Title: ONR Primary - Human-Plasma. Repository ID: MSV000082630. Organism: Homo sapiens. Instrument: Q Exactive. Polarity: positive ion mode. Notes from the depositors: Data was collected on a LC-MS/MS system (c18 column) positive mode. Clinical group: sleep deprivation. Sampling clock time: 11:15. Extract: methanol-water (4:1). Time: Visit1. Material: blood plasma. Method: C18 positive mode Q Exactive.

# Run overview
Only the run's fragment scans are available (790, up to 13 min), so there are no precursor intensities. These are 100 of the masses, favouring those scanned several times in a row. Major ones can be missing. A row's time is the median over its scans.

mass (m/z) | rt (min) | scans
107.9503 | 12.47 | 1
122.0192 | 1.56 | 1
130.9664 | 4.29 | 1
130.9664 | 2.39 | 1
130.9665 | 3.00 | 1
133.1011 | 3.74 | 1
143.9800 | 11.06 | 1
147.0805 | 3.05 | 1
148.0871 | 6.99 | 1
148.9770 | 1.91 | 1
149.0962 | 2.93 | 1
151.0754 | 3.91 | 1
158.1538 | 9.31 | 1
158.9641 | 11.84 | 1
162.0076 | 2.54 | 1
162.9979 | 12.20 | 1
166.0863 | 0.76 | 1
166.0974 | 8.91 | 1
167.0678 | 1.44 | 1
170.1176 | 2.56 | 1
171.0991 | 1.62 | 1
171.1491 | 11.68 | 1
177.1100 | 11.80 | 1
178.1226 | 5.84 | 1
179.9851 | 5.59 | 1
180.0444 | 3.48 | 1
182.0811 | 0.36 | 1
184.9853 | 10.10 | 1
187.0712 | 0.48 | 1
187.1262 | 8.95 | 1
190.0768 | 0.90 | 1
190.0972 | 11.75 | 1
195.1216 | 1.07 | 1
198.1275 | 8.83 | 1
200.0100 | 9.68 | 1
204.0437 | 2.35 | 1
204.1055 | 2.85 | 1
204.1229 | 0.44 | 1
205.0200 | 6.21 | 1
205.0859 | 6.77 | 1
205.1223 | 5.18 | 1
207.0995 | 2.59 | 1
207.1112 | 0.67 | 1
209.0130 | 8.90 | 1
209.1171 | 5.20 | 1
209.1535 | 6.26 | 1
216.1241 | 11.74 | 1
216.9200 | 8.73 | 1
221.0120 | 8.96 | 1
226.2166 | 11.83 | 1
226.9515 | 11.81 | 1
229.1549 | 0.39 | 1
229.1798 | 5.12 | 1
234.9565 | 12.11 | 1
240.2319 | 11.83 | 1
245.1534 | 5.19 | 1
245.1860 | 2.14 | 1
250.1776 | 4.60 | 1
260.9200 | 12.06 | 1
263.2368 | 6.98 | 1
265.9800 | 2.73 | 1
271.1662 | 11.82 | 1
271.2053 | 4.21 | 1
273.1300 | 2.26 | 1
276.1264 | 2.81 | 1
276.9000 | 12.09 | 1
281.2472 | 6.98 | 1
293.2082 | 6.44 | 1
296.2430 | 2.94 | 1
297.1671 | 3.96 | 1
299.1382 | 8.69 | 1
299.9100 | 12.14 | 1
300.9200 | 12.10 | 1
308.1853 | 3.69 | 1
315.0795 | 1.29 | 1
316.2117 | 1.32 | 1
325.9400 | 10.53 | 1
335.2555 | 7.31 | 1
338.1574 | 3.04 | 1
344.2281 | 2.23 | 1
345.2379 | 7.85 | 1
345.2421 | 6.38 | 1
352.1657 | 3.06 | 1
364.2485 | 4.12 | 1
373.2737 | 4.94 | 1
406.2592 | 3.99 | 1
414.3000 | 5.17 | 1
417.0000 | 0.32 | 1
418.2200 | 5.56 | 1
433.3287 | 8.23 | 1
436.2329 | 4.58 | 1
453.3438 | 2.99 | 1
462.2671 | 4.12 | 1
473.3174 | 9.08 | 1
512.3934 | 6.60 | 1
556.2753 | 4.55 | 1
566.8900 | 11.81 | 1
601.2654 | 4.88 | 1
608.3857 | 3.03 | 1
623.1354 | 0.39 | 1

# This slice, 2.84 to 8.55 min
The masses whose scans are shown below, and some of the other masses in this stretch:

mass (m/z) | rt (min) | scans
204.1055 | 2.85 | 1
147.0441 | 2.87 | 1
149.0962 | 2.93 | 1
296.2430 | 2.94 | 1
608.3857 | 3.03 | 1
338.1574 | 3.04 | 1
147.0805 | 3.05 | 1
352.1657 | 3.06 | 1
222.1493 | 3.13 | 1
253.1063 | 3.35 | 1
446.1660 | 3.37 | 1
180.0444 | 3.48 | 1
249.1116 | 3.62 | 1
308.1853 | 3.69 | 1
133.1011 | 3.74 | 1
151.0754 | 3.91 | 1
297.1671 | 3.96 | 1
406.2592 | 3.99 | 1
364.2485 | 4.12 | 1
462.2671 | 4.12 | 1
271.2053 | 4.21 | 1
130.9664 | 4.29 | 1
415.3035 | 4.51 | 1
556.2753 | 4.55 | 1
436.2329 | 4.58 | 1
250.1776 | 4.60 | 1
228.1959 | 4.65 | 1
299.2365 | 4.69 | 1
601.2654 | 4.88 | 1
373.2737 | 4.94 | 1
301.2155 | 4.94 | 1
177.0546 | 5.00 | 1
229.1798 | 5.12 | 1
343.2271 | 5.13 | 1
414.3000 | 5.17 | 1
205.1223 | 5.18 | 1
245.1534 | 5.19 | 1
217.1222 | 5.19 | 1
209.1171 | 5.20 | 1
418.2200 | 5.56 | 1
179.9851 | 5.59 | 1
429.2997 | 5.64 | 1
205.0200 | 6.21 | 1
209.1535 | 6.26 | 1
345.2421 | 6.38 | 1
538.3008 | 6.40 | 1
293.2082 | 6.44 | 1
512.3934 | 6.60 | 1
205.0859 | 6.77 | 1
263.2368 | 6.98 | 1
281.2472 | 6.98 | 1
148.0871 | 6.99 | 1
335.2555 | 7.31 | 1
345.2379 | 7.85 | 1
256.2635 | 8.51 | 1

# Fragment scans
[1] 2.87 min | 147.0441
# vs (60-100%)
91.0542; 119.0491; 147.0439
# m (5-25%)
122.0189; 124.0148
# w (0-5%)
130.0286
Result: Composition C9H7O2+; not identified further.
Annotated peaks: 147.0439: precursor; 119.0491: C8H7O+; 91.0542: C7H7+

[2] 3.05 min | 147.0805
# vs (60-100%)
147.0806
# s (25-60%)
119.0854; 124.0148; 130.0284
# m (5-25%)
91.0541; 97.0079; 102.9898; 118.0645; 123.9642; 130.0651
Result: Composition C10H11O+; not identified further.

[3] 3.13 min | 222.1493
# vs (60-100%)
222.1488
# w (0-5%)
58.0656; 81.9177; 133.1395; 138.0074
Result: Best ion formula, uncertain: C13H20NO2+. A better scan would help confirm this.

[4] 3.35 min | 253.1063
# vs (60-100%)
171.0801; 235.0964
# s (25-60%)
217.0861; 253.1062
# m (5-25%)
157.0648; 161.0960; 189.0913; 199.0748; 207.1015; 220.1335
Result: Best ion formula, uncertain: C13H17O5+.
Annotated peaks: 253.1062: precursor; 235.0964: C13H15O4+; 217.0861: C13H13O3+; 207.1015: C12H15O3+; 199.0748: C13H11O2+; 189.0913: C12H13O2+; 171.0801: C12H11O+; 161.0960: C11H13O+; 157.0648: C11H9O+

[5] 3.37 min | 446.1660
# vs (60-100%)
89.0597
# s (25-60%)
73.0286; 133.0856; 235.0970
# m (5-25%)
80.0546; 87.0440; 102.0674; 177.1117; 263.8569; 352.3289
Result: Formula candidates: C19H28NO11+ 0.53. Top candidate: [M+NH4]+ of C19H24O11. Assuming C19H28NO11+: peaks explained: 235.0970 C13H15O4+, 177.1117 C8H17O4+, 133.0856 C6H13O3+, 89.0597 C4H9O2+, 87.0440 C4H7O2+, 73.0286 C3H5O2+.

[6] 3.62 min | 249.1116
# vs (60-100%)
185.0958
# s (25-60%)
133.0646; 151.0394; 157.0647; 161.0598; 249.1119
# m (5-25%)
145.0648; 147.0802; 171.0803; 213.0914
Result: Composition C14H17O4+; not identified further.
Annotated peaks: 249.1119: precursor; 213.0914: C14H13O2+; 185.0958: C13H13O+; 171.0803: C12H11O+; 161.0598: C10H9O2+; 157.0647: C11H9O+; 151.0394: C8H7O3+; 147.0802: C10H11O+; 145.0648: C10H9O+; 133.0646: C9H9O+

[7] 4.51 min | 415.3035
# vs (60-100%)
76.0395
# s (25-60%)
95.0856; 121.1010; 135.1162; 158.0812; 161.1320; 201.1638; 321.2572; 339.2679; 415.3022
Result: Best ion formula, uncertain: C26H40NO3+. The selected precursor is its M+1 isotope peak.

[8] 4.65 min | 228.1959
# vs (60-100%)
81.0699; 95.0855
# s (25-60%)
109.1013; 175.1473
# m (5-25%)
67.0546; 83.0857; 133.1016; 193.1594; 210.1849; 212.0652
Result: Composition C13H26NO2+; not identified further.
Annotated peaks: 210.1849: C13H24NO+; 193.1594: C13H21O+; 175.1473: C13H19+; 133.1016: C10H13+; 109.1013: C8H13+; 95.0855: C7H11+; 83.0857: C6H11+; 81.0699: C6H9+; 67.0546: C5H7+

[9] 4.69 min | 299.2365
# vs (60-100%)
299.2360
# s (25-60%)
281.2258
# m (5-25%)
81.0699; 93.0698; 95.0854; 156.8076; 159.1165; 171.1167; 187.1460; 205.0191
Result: Composition C21H31O+; not identified further.
Annotated peaks: 299.2360: precursor; 281.2258: C21H29+; 171.1167: C13H15+; 159.1165: C12H15+; 95.0854: C7H11+; 93.0698: C7H9+; 81.0699: C6H9+

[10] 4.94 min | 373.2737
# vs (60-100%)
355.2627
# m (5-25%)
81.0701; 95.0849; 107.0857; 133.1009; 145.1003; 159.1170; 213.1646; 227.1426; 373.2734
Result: [M+H-2H2O]+ of C24H40O5: cholic acid, CC(CCC(=O)O)C1CCC2C3C(O)CC4CC(O)CCC4(C)C3CC(O)C12C, or an isomer much like it. Likely class: Steroids and steroid derivatives.
Candidates for C24H40O5 [M+H-2H2O]+, with the chance of each: cholic acid, CC(CCC(=O)O)C1CCC2C3C(O)CC4CC(O)CCC4(C)C3CC(O)C12C, p=0.44; 3alpha,12alpha,15alpha-Trihydroxy-5beta-cholan-24-oic Acid, CC(CCC(=O)O)C1CC(O)C2C3CCC4CC(O)CCC4(C)C3CC(O)C12C, p=0.04; avicholic acid, CC(CCC(=O)O)C1C(O)CC2C3C(O)CC4CC(O)CCC4(C)C3CCC21C, p=0.04; 1,3,12-Trihydroxycholan-24-oic acid, CC(CCC(=O)O)C1CCC2C3CCC4CC(O)CC(O)C4(C)C3CC(O)C12C, p=0.04; not listed, p=0.44
Annotated peaks: 373.2734: precursor; 355.2627: C24H35O2+; 227.1426: C16H19O+; 213.1646: C16H21+; 159.1170: C12H15+; 145.1003: C11H13+; 133.1009: C10H13+; 107.0857: C8H11+; 95.0849: C7H11+; 81.0701: C6H9+

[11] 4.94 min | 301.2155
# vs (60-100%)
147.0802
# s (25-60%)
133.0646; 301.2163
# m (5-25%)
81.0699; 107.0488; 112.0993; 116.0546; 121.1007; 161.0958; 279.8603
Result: Best ion formula, uncertain: C20H29O2+.
Candidates for C20H28O2 [M+H]+, with the chance of each: CC1CC2(C)C(O)CCC2C2C(C)Cc3cc(O)ccc3C12, p=0.06; CC12CCC3(C)c4ccc(O)cc4CCC3(C)C1CCC2O, p=0.06; Spruceanol, C=Cc1c(C)c(O)cc2c1CCC1C2(C)CCC(O)C1(C)C, p=0.05; COC1CCC2C1(C)CCC1c3ccc(O)cc3CCC12C, p=0.04; not listed, p=0.79
Annotated peaks: 301.2163: precursor; 161.0958: C11H13O+; 147.0802: C10H11O+; 133.0646: C9H9O+; 121.1007: C9H13+; 107.0488: C7H7O+; 81.0699: C6H9+

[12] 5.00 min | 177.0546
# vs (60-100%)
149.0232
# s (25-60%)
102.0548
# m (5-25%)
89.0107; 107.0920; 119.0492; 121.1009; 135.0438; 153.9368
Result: Composition C10H9O3+; not identified further.
Candidates for C10H10O4 [M+H-H2O]+, with the chance of each: Monoethyl phthalate, CCOC(=O)c1ccccc1C(=O)O, p=0.26; not listed, p=0.74
Annotated peaks: 149.0232: C8H5O3+; 135.0438: C8H7O2+; 119.0492: C8H7O+

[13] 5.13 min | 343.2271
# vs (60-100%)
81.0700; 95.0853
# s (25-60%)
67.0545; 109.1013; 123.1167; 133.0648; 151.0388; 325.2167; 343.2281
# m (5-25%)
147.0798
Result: Composition C22H31O3+; not identified further.
Annotated peaks: 343.2281: precursor; 325.2167: C22H29O2+; 151.0388: C8H7O3+; 147.0798: C10H11O+; 133.0648: C9H9O+; 123.1167: C9H15+; 109.1013: C8H13+; 95.0853: C7H11+; 81.0700: C6H9+; 67.0545: C5H7+

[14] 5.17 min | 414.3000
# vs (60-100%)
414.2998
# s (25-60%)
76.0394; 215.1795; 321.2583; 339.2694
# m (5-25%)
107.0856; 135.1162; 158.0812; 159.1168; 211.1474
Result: Composition C26H40NO3+; not identified further. Likely class: Steroids and steroid derivatives.
Annotated peaks: 414.2998: precursor; 321.2583: C24H33+; 215.1795: C16H23+; 211.1474: C16H19+; 159.1168: C12H15+; 158.0812: C7H12NO3+; 135.1162: C10H15+; 107.0856: C8H11+; 76.0394: C2H6NO2+

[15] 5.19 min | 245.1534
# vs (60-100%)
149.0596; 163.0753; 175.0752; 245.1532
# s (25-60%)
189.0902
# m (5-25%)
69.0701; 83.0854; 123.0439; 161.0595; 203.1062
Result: Composition C16H21O2+; not identified further.
Annotated peaks: 245.1532: precursor; 203.1062: C13H15O2+; 189.0902: C12H13O2+; 175.0752: C11H11O2+; 163.0753: C10H11O2+; 161.0595: C10H9O2+; 149.0596: C9H9O2+; 123.0439: C7H7O2+; 83.0854: C6H11+; 69.0701: C5H9+

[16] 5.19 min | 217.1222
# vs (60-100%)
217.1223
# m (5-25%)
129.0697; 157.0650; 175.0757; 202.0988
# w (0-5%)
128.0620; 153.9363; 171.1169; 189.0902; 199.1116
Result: Composition C14H17O2+; not identified further.
Annotated peaks: 217.1223: precursor; 202.0988: C13H14O2+•; 199.1116: C14H15O+; 189.0902: C12H13O2+; 175.0757: C11H11O2+; 171.1169: C13H15+; 157.0650: C11H9O+; 129.0697: C10H9+

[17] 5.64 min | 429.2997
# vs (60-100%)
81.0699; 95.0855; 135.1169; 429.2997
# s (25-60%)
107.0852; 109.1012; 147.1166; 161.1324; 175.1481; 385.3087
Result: Composition C27H41O4+; not identified further. Likely class: Steroids and steroid derivatives.
Annotated peaks: 429.2997: precursor; 385.3087: C26H41O2+; 175.1481: C13H19+; 161.1324: C12H17+; 147.1166: C11H15+; 135.1169: C10H15+; 109.1012: C8H13+; 107.0852: C8H11+; 95.0855: C7H11+; 81.0699: C6H9+

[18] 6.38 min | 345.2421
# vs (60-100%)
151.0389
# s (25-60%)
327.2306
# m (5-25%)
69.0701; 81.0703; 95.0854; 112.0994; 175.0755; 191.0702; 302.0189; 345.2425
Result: Composition C22H33O3+; not identified further.
Annotated peaks: 345.2425: precursor; 327.2306: C22H31O2+; 191.0702: C11H11O3+; 175.0755: C11H11O2+; 151.0389: C8H7O3+; 95.0854: C7H11+; 81.0703: C6H9+; 69.0701: C5H9+

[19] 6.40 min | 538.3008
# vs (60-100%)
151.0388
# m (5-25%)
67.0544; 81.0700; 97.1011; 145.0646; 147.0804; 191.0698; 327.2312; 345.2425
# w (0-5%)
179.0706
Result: C28H44NO9+; most likely C28H40O9 as [M+NH4]+. No structure assigned.
Annotated peaks: 345.2425: C22H33O3+; 327.2312: C22H31O2+; 191.0698: C11H11O3+; 179.0706: C10H11O3+; 151.0388: C8H7O3+; 147.0804: C10H11O+; 145.0646: C10H9O+; 97.1011: C7H13+; 81.0700: C6H9+; 67.0544: C5H7+

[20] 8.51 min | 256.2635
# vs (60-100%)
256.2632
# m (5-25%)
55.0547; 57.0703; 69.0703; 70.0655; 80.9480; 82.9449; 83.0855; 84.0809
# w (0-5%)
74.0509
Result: Composition C16H34NO+; not identified further.
Annotated peaks: 256.2632: precursor; 84.0809: C5H10N+; 83.0855: C6H11+; 70.0655: C4H8N+; 69.0703: C5H9+; 57.0703: C4H9+; 55.0547: C4H7+

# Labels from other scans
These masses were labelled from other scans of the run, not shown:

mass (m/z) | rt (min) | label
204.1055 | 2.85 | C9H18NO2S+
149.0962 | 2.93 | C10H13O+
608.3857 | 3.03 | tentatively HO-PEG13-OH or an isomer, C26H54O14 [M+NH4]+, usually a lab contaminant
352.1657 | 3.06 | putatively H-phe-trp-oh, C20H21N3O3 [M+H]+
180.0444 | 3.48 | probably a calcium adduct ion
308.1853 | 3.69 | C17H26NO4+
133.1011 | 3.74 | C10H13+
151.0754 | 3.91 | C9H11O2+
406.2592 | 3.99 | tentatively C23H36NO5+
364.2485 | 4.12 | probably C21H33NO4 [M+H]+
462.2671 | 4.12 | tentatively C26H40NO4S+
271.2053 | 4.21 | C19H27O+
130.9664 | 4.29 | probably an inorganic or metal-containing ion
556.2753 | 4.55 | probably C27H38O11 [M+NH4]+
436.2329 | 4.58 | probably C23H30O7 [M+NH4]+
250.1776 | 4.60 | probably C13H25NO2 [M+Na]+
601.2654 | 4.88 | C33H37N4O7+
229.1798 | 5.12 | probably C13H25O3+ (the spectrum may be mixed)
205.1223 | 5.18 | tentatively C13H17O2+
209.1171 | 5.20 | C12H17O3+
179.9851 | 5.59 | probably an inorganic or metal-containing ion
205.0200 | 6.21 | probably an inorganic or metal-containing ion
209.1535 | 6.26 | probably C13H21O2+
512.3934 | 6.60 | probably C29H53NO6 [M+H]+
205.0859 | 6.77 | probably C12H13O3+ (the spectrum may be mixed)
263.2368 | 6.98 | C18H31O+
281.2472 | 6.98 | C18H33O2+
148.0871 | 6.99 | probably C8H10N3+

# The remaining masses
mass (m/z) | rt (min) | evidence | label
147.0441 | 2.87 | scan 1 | C9H7O2+
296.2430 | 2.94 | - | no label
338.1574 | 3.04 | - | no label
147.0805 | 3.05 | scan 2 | probably C10H11O+
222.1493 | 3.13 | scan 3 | tentatively C13H20NO2+
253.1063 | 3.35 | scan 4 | tentatively C13H17O5+
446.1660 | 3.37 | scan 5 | no label
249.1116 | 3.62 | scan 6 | C14H17O4+
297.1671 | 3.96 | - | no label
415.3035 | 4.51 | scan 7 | perhaps an isotope peak of C26H40NO3+
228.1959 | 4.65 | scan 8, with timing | probably [M+H]+ of the molecule that gives 250.1776 (C13H25NO2)
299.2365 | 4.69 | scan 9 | C21H31O+
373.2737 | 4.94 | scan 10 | cholic acid or an isomer, C24H40O5 [M+H-2H2O]+
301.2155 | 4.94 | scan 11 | tentatively C20H29O2+
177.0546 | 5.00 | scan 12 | C10H9O3+
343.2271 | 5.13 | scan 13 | C22H31O3+
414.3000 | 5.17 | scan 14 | C26H40NO3+
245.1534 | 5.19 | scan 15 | C16H21O2+
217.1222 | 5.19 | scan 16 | C14H17O2+
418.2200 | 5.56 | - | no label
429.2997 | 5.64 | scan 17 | C27H41O4+
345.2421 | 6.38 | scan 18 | C22H33O3+
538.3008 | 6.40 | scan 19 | probably C28H40O9 [M+NH4]+
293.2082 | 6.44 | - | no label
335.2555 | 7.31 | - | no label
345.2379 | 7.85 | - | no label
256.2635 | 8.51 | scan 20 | C16H34NO+

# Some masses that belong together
- At 4.60 min, 2 masses probably come from one molecule, C13H25NO2: 250.1776 [M+Na]+ and 228.1959 [M+H]+.